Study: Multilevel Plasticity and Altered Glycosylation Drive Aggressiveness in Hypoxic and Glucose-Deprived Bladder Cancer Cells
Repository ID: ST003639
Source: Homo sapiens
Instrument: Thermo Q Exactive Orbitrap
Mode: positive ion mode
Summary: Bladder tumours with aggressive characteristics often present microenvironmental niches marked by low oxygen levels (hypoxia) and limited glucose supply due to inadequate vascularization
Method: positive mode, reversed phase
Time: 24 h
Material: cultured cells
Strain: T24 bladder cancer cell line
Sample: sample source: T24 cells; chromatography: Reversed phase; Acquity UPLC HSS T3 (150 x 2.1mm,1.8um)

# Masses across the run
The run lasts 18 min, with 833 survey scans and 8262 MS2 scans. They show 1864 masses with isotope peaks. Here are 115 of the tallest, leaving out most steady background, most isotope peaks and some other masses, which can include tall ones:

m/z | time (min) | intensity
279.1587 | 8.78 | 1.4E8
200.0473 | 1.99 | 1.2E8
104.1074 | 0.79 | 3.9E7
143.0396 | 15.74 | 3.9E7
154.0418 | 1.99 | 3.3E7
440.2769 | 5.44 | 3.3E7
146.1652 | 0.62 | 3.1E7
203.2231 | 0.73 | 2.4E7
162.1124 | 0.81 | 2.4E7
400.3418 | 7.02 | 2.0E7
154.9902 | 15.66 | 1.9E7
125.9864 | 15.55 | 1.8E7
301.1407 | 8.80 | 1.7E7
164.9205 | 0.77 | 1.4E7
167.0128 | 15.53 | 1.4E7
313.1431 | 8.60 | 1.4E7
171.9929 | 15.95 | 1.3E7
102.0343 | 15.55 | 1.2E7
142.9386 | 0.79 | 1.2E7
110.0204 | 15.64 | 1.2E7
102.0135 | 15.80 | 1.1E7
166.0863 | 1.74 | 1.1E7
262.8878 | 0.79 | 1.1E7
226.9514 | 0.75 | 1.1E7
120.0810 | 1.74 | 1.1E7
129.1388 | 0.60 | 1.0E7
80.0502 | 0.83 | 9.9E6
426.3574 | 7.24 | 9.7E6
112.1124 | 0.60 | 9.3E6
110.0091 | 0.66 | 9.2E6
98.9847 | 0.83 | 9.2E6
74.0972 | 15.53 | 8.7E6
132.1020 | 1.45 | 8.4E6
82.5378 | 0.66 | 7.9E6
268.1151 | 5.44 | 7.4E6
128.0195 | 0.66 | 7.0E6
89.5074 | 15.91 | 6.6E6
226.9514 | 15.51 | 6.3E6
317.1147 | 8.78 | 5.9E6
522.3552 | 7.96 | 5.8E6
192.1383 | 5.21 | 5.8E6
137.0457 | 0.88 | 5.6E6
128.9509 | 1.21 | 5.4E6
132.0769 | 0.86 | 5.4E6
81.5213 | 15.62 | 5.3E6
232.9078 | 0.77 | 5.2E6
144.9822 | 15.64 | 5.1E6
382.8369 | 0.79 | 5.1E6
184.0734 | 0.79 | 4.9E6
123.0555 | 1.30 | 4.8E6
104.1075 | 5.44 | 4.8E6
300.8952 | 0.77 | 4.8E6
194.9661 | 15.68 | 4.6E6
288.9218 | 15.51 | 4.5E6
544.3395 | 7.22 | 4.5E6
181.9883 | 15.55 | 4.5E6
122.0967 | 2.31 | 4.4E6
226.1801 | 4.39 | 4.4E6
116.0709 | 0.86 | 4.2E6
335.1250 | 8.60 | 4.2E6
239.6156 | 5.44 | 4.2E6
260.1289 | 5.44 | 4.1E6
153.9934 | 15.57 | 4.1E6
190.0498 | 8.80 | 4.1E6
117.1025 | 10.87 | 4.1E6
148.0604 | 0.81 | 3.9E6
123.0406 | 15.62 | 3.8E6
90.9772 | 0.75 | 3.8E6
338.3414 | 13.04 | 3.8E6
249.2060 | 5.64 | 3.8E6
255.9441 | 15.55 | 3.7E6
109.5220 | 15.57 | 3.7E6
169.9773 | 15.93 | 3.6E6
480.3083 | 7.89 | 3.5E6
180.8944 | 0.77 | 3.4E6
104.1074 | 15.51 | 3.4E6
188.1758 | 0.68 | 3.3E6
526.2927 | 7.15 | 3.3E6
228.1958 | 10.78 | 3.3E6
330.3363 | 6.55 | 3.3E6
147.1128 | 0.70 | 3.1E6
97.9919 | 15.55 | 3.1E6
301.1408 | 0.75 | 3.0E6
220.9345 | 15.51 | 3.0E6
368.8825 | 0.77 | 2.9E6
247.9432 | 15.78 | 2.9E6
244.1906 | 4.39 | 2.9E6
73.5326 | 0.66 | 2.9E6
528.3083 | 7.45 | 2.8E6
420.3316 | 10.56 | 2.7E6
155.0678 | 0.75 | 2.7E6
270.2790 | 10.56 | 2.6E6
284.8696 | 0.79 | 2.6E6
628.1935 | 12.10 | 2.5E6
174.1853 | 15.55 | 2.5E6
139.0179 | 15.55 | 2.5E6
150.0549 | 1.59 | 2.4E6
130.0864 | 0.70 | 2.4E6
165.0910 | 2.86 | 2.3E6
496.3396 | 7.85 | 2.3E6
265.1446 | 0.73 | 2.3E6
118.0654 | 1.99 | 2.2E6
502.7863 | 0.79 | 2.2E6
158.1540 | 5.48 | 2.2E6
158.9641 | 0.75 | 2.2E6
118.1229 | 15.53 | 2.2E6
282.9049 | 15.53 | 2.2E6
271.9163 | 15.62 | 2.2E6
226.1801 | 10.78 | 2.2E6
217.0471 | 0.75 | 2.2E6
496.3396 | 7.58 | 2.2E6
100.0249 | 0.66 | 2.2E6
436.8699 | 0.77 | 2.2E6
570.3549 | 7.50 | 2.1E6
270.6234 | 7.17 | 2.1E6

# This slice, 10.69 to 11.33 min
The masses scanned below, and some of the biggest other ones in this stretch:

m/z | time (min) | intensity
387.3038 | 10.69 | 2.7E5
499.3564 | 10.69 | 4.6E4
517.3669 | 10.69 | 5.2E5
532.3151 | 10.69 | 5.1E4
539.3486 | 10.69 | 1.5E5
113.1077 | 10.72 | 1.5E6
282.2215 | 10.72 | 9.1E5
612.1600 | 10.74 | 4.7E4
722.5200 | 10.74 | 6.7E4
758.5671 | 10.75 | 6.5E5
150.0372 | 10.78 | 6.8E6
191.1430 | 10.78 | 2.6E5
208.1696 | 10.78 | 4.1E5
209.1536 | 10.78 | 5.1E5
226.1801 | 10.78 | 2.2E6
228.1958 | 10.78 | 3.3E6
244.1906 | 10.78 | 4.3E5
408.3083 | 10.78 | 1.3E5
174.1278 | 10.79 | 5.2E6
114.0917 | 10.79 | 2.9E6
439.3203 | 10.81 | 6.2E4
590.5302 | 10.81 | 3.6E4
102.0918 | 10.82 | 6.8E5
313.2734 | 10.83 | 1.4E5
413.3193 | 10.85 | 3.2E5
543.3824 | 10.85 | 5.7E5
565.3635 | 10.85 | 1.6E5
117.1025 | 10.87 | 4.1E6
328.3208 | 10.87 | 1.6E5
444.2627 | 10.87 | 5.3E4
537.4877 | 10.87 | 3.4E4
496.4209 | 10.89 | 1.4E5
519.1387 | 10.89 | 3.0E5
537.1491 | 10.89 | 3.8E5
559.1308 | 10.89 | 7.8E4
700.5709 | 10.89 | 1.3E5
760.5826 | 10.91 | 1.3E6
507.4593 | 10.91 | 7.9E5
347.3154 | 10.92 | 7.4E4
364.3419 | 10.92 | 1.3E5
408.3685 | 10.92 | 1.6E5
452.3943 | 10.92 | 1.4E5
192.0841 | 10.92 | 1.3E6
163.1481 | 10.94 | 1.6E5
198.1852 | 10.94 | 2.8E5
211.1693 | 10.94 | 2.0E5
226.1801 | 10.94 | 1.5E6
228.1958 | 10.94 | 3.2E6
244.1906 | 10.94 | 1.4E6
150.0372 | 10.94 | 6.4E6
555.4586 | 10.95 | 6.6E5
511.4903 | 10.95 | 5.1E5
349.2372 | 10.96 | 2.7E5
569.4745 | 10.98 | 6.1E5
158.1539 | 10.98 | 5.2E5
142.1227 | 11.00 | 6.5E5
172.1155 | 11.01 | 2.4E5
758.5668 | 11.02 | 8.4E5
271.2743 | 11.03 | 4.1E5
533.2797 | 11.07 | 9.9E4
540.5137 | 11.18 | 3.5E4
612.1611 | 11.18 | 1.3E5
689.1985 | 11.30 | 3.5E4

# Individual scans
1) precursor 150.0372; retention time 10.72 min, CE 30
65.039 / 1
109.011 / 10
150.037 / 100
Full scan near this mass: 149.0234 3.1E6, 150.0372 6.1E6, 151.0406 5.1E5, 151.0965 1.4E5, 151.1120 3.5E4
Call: The ion is C8H8NS+. Confidence 1.00.

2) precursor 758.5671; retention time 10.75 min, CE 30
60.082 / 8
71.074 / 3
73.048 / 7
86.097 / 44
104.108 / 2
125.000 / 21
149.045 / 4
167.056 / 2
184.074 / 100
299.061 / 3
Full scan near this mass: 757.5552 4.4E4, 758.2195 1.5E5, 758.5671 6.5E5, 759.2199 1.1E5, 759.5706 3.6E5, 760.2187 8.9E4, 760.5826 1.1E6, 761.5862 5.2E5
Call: Assigned ions: 184.074 C5H15NO4P+, 125.000 C2H6O4P+, 86.097 C5H12N+, 60.082 C3H10N+. phosphatidylcholine; PC 34:2; C42H80NO8P; [M+H]+.

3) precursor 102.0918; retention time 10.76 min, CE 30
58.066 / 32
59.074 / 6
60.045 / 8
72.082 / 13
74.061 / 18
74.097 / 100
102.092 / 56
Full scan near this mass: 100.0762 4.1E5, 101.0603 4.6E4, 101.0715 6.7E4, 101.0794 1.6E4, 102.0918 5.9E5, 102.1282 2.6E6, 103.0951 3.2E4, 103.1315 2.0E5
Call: The ion is C5H12NO+. Confidence 0.94.

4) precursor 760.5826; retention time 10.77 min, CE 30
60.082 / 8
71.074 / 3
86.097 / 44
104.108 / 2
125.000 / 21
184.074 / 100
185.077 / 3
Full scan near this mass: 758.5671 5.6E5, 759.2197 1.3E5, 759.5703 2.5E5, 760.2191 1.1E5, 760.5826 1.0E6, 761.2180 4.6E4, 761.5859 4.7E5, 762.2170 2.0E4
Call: Assigned product ions: 184.074 C5H15NO4P+, 125.000 C2H6O4P+, 86.097 C5H12N+. PC 34:1, C42H82NO8P, [M+H]+; phosphatidylcholine by its class-specific fragments.

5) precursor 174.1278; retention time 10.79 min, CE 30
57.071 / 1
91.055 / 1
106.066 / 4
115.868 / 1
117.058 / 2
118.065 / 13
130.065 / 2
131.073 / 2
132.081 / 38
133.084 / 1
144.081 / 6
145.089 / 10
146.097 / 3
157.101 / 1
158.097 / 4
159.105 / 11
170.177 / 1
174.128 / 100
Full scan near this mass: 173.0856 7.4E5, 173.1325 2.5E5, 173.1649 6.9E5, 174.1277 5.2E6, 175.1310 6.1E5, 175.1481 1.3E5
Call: 2,2,4-Trimethyl-1,2-dihydroquinoline, C12H15N, [M+H]+, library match (level 2). SMILES CC1=CC(C)(C)Nc2ccccc21

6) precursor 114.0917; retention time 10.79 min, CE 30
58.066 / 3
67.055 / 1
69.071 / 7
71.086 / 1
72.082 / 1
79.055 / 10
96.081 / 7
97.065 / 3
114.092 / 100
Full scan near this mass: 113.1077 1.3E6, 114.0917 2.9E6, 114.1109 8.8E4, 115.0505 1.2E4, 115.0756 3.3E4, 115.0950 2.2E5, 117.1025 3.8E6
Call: Caprolactam, C6H11NO, [M+H]+, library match (level 2). SMILES O=C1CCCCCN1 The isomer Cyclohexanone oxime (ON=C1CCCCC1) fits about as well.

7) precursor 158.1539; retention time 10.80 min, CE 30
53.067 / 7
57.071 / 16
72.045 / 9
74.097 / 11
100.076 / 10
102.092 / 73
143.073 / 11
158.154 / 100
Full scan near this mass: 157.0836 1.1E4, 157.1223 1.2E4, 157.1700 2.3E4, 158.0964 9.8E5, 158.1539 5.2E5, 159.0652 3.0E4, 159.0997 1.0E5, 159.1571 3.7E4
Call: Likely formula C9H19NO ([M+H]+, ion C9H20NO+). Confidence 0.95.

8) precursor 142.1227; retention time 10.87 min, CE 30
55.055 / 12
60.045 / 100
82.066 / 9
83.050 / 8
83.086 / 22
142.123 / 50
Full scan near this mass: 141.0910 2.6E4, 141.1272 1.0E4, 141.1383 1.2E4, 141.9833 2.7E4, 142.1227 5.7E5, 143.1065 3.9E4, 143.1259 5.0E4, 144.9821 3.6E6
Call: Assigned ions: 83.086 C6H11+, 60.045 C2H6NO+, 55.055 C4H7+. The ion is C8H16NO+. Confidence 1.00.

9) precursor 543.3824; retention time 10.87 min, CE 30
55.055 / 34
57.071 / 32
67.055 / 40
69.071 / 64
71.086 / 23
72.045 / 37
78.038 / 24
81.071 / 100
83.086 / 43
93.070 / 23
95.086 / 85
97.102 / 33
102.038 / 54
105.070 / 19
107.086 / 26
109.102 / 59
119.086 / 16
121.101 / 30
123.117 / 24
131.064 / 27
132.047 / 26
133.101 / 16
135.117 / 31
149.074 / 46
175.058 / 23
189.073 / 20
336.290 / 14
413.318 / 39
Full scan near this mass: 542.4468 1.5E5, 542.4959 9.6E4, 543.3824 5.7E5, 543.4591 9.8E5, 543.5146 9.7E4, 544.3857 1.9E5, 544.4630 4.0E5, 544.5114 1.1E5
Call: Best ion formula, uncertain: C29H55N2O5S+. This spectrum alone may not be enough to confirm it. Confidence 0.80. The spectrum may be mixed.
Chance of each structure for C29H54N2O5S [M+H]+: CCCCCCCCC=CCCCCCCCC(=O)SCCNC(=O)CCNC(=O)C(O)C(C)(C)CO (in silico) 0.12; not listed 0.88

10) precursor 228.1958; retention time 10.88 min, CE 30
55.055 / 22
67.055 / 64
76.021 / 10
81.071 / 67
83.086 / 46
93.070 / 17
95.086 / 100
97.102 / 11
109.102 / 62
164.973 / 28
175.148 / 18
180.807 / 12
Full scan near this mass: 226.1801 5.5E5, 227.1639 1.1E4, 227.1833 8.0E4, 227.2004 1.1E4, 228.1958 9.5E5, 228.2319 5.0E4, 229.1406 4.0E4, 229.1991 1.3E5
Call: The ion is C13H26NO2+. Confidence 1.00.

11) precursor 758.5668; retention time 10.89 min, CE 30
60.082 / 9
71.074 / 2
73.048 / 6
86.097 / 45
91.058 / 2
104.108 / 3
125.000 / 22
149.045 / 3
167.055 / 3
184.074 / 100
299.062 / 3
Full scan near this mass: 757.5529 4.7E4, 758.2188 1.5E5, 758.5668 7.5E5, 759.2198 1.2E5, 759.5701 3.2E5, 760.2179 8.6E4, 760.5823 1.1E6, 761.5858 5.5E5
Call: Fragment formulas: 184.074 C5H15NO4P+, 125.000 C2H6O4P+, 86.097 C5H12N+, 60.082 C3H10N+. PC 34:2, C42H80NO8P, [M+H]+; phosphatidylcholine by its class-specific fragments.

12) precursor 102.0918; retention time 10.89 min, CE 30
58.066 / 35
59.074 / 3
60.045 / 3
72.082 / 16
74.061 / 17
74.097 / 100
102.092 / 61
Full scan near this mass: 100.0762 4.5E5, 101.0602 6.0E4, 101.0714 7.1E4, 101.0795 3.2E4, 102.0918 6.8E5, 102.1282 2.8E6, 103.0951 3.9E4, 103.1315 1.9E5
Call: Assigned product ions: 74.097 C4H12N+, 58.066 C3H8N+. The ion is C5H12NO+. Confidence 0.94.

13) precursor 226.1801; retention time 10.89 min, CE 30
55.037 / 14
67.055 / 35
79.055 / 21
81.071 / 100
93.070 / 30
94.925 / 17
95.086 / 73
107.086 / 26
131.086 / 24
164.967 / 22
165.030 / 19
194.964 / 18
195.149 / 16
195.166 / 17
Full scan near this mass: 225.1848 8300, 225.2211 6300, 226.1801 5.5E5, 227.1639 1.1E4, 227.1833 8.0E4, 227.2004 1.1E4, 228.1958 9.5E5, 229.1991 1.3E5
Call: Assigned ions: 95.086 C7H11+, 93.070 C7H9+, 81.071 C6H9+, 67.055 C5H7+. The ion is C13H24NO2+. Confidence 1.00.

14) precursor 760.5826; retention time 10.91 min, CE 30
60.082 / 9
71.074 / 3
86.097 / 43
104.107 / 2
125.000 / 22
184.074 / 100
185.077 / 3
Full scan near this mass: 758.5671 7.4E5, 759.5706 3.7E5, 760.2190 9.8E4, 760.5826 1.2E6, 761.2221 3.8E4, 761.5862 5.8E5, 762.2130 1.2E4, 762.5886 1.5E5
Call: Fragment formulas: 184.074 C5H15NO4P+, 125.000 C2H6O4P+, 86.097 C5H12N+, 60.082 C3H10N+. Fragments are those of a phosphatidylcholine. Mass fits PC 34:1, C42H82NO8P, as [M+H]+.

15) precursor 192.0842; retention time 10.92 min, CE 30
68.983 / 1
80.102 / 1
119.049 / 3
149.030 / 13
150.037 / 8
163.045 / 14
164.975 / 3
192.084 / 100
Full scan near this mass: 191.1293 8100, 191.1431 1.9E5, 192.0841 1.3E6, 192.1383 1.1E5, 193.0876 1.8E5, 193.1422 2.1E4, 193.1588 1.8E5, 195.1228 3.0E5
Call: The ion is C11H14NS+. Confidence 0.99.

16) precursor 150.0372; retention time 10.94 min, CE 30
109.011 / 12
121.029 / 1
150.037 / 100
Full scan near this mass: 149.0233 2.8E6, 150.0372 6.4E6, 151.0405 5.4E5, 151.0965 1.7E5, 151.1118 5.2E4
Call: The ion is C8H8NS+. Confidence 1.00.

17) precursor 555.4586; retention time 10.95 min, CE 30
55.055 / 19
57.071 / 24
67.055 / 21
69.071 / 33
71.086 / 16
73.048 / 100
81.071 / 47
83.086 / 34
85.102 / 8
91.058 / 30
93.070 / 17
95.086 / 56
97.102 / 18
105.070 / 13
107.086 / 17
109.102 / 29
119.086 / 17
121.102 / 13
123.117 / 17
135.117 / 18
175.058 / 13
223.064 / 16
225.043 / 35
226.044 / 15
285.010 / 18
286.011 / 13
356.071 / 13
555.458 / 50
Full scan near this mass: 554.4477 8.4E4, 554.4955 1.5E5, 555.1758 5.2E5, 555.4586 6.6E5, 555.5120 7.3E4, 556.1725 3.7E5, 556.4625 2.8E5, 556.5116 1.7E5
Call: Fragments with one fitting formula: 109.102 C8H13+, 95.086 C7H11+, 83.086 C6H11+, 81.071 C6H9+, 69.071 C5H9+. The spectrum may be mixed.

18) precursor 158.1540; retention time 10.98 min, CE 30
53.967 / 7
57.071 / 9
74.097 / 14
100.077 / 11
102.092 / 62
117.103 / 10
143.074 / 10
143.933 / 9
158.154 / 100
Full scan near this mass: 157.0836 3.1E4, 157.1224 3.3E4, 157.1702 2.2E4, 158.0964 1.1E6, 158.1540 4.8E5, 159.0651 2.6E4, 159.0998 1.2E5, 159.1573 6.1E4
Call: Assigned ions: 102.092 C5H12NO+, 100.077 C5H10NO+, 74.097 C4H12N+. Likely formula C9H19NO ([M+H]+, ion C9H20NO+). Confidence 0.94.
Chance of each structure for C9H19NO [M+H]+: isovaleryl diethylamide, CCN(CC)C(=O)CC(C)C 0.08; N,N-diethylpentanamide, CCCCC(=O)N(CC)CC 0.04; N-(2-methylpropyl)pentanamide, CCCCC(=O)NCC(C)C 0.03; not listed 0.85

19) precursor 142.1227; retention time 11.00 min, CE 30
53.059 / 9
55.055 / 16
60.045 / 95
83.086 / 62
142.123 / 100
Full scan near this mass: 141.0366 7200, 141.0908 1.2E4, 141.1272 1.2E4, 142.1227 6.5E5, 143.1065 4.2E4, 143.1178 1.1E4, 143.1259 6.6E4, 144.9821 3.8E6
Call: Likely formula C8H15NO ([M+H]+, ion C8H16NO+). Confidence 0.91.
Chance of each structure for C8H15NO [M+H]+: N-Cyclohexylacetamide, CC(=O)NC1CCCCC1 0.47; not listed 0.53

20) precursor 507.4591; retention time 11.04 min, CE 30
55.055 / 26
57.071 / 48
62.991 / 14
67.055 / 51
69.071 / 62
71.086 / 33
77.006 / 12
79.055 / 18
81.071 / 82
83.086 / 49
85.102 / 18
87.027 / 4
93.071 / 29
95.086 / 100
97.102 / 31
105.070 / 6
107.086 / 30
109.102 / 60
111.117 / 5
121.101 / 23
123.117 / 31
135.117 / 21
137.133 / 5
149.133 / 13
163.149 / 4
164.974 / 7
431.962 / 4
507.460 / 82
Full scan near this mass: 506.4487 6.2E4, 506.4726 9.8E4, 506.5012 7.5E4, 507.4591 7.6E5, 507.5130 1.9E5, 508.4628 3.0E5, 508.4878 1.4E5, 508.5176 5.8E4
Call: Candidate ion formulas, none certain: C33H63OS+ 0.42. Fragments with one fitting formula: 109.102 C8H13+, 95.086 C7H11+, 81.071 C6H9+, 69.071 C5H9+, 67.055 C5H7+.

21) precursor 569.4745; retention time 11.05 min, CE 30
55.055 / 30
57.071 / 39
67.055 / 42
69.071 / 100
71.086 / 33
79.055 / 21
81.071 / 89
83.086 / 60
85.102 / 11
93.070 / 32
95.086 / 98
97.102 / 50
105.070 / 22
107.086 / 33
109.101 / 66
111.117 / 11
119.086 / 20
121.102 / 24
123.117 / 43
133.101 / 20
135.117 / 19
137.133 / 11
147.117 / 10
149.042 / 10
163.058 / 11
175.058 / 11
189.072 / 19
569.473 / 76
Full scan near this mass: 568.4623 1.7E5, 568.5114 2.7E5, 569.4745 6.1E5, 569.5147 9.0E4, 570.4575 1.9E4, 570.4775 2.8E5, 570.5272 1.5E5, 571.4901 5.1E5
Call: Fragments with one fitting formula: 109.101 C8H13+, 95.086 C7H11+, 83.086 C6H11+, 81.071 C6H9+, 69.071 C5H9+.

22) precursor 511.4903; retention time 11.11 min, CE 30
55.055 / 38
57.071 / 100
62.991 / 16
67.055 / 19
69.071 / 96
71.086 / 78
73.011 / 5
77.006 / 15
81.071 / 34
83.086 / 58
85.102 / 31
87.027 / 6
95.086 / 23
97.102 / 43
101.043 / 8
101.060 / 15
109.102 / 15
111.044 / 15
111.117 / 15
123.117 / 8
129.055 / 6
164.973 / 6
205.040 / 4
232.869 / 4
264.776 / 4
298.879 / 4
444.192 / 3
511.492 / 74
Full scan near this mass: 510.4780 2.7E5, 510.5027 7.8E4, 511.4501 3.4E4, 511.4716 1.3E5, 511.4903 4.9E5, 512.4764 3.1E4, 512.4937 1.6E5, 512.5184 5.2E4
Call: Assigned ions: 69.071 C5H9+, 57.071 C4H9+. Best ion formula, uncertain: C33H67OS+. Confidence 0.74.

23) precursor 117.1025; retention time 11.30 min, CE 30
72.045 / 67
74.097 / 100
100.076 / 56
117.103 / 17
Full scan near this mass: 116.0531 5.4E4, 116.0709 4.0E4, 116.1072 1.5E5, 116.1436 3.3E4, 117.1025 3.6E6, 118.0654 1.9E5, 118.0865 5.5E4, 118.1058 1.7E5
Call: Fragments: 100.076 C5H10NO+, 74.097 C4H12N+, 72.045 C3H6NO+. [M+H]+ of C5H12N2O, probably 1,1-diethylurea, CCN(CC)C(N)=O. Confidence 0.75.
Chance of each structure for C5H12N2O [M+H]+: 1,1-diethylurea, CCN(CC)C(N)=O 0.75; not listed 0.25

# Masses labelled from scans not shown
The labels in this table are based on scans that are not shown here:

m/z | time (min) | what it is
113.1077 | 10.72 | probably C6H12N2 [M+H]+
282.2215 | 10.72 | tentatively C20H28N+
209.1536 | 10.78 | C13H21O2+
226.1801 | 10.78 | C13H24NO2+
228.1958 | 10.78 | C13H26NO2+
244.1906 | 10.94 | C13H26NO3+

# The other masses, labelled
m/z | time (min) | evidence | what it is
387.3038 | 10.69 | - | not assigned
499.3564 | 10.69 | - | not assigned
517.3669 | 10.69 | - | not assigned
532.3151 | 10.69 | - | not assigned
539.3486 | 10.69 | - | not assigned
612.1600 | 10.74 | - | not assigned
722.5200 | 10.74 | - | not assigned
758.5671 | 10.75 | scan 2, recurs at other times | PC 34:2, C42H80NO8P [M+H]+ (perhaps background, or a peak's tail)
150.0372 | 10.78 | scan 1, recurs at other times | C8H8NS+ (perhaps background, or a peak's tail)
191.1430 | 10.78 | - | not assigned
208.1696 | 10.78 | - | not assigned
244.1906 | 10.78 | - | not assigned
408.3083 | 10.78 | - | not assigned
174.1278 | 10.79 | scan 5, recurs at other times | putatively 2,2,4-Trimethyl-1,2-dihydroquinoline, C12H15N [M+H]+, usually a lab contaminant (perhaps background, or a peak's tail)
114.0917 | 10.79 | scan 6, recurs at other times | putatively Caprolactam or an isomer, C6H11NO [M+H]+, usually a lab contaminant (perhaps background, or a peak's tail)
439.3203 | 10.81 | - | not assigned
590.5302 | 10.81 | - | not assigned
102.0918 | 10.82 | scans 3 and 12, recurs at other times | C5H12NO+ (perhaps background, or a peak's tail)
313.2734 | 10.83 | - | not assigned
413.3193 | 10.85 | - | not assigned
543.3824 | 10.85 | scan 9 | tentatively C29H55N2O5S+ (the spectrum may be mixed)
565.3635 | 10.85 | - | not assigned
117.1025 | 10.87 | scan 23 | likely 1,1-diethylurea, C5H12N2O [M+H]+, usually a lab contaminant
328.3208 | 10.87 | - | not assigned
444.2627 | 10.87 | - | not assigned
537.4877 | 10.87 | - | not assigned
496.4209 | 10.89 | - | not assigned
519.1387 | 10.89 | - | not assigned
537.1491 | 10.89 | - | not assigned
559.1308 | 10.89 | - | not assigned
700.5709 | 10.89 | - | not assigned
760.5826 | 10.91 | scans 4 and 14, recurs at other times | PC 34:1, C42H82NO8P [M+H]+ (perhaps background, or a peak's tail)
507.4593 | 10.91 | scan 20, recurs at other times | not assigned (perhaps background, or a peak's tail)
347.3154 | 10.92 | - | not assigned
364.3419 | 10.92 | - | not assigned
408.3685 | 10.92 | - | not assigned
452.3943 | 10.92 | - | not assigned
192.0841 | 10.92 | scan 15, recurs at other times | C11H14NS+ (perhaps background, or a peak's tail)
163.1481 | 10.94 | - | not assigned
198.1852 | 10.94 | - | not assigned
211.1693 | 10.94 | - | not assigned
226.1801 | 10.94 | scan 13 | C13H24NO2+
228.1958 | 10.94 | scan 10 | C13H26NO2+
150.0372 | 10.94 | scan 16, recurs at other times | C8H8NS+ (perhaps background, or a peak's tail)
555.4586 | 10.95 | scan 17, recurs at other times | not assigned (perhaps background, or a peak's tail)
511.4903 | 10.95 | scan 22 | tentatively C33H67OS+
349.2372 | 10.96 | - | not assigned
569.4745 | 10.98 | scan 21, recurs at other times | not assigned (perhaps background, or a peak's tail)
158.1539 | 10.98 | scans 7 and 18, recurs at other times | probably C9H19NO [M+H]+ (perhaps background, or a peak's tail)
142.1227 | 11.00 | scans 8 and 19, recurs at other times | probably C8H15NO [M+H]+ (perhaps background, or a peak's tail)
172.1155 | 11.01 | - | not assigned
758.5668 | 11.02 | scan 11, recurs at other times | PC 34:2, C42H80NO8P [M+H]+ (perhaps background, or a peak's tail)
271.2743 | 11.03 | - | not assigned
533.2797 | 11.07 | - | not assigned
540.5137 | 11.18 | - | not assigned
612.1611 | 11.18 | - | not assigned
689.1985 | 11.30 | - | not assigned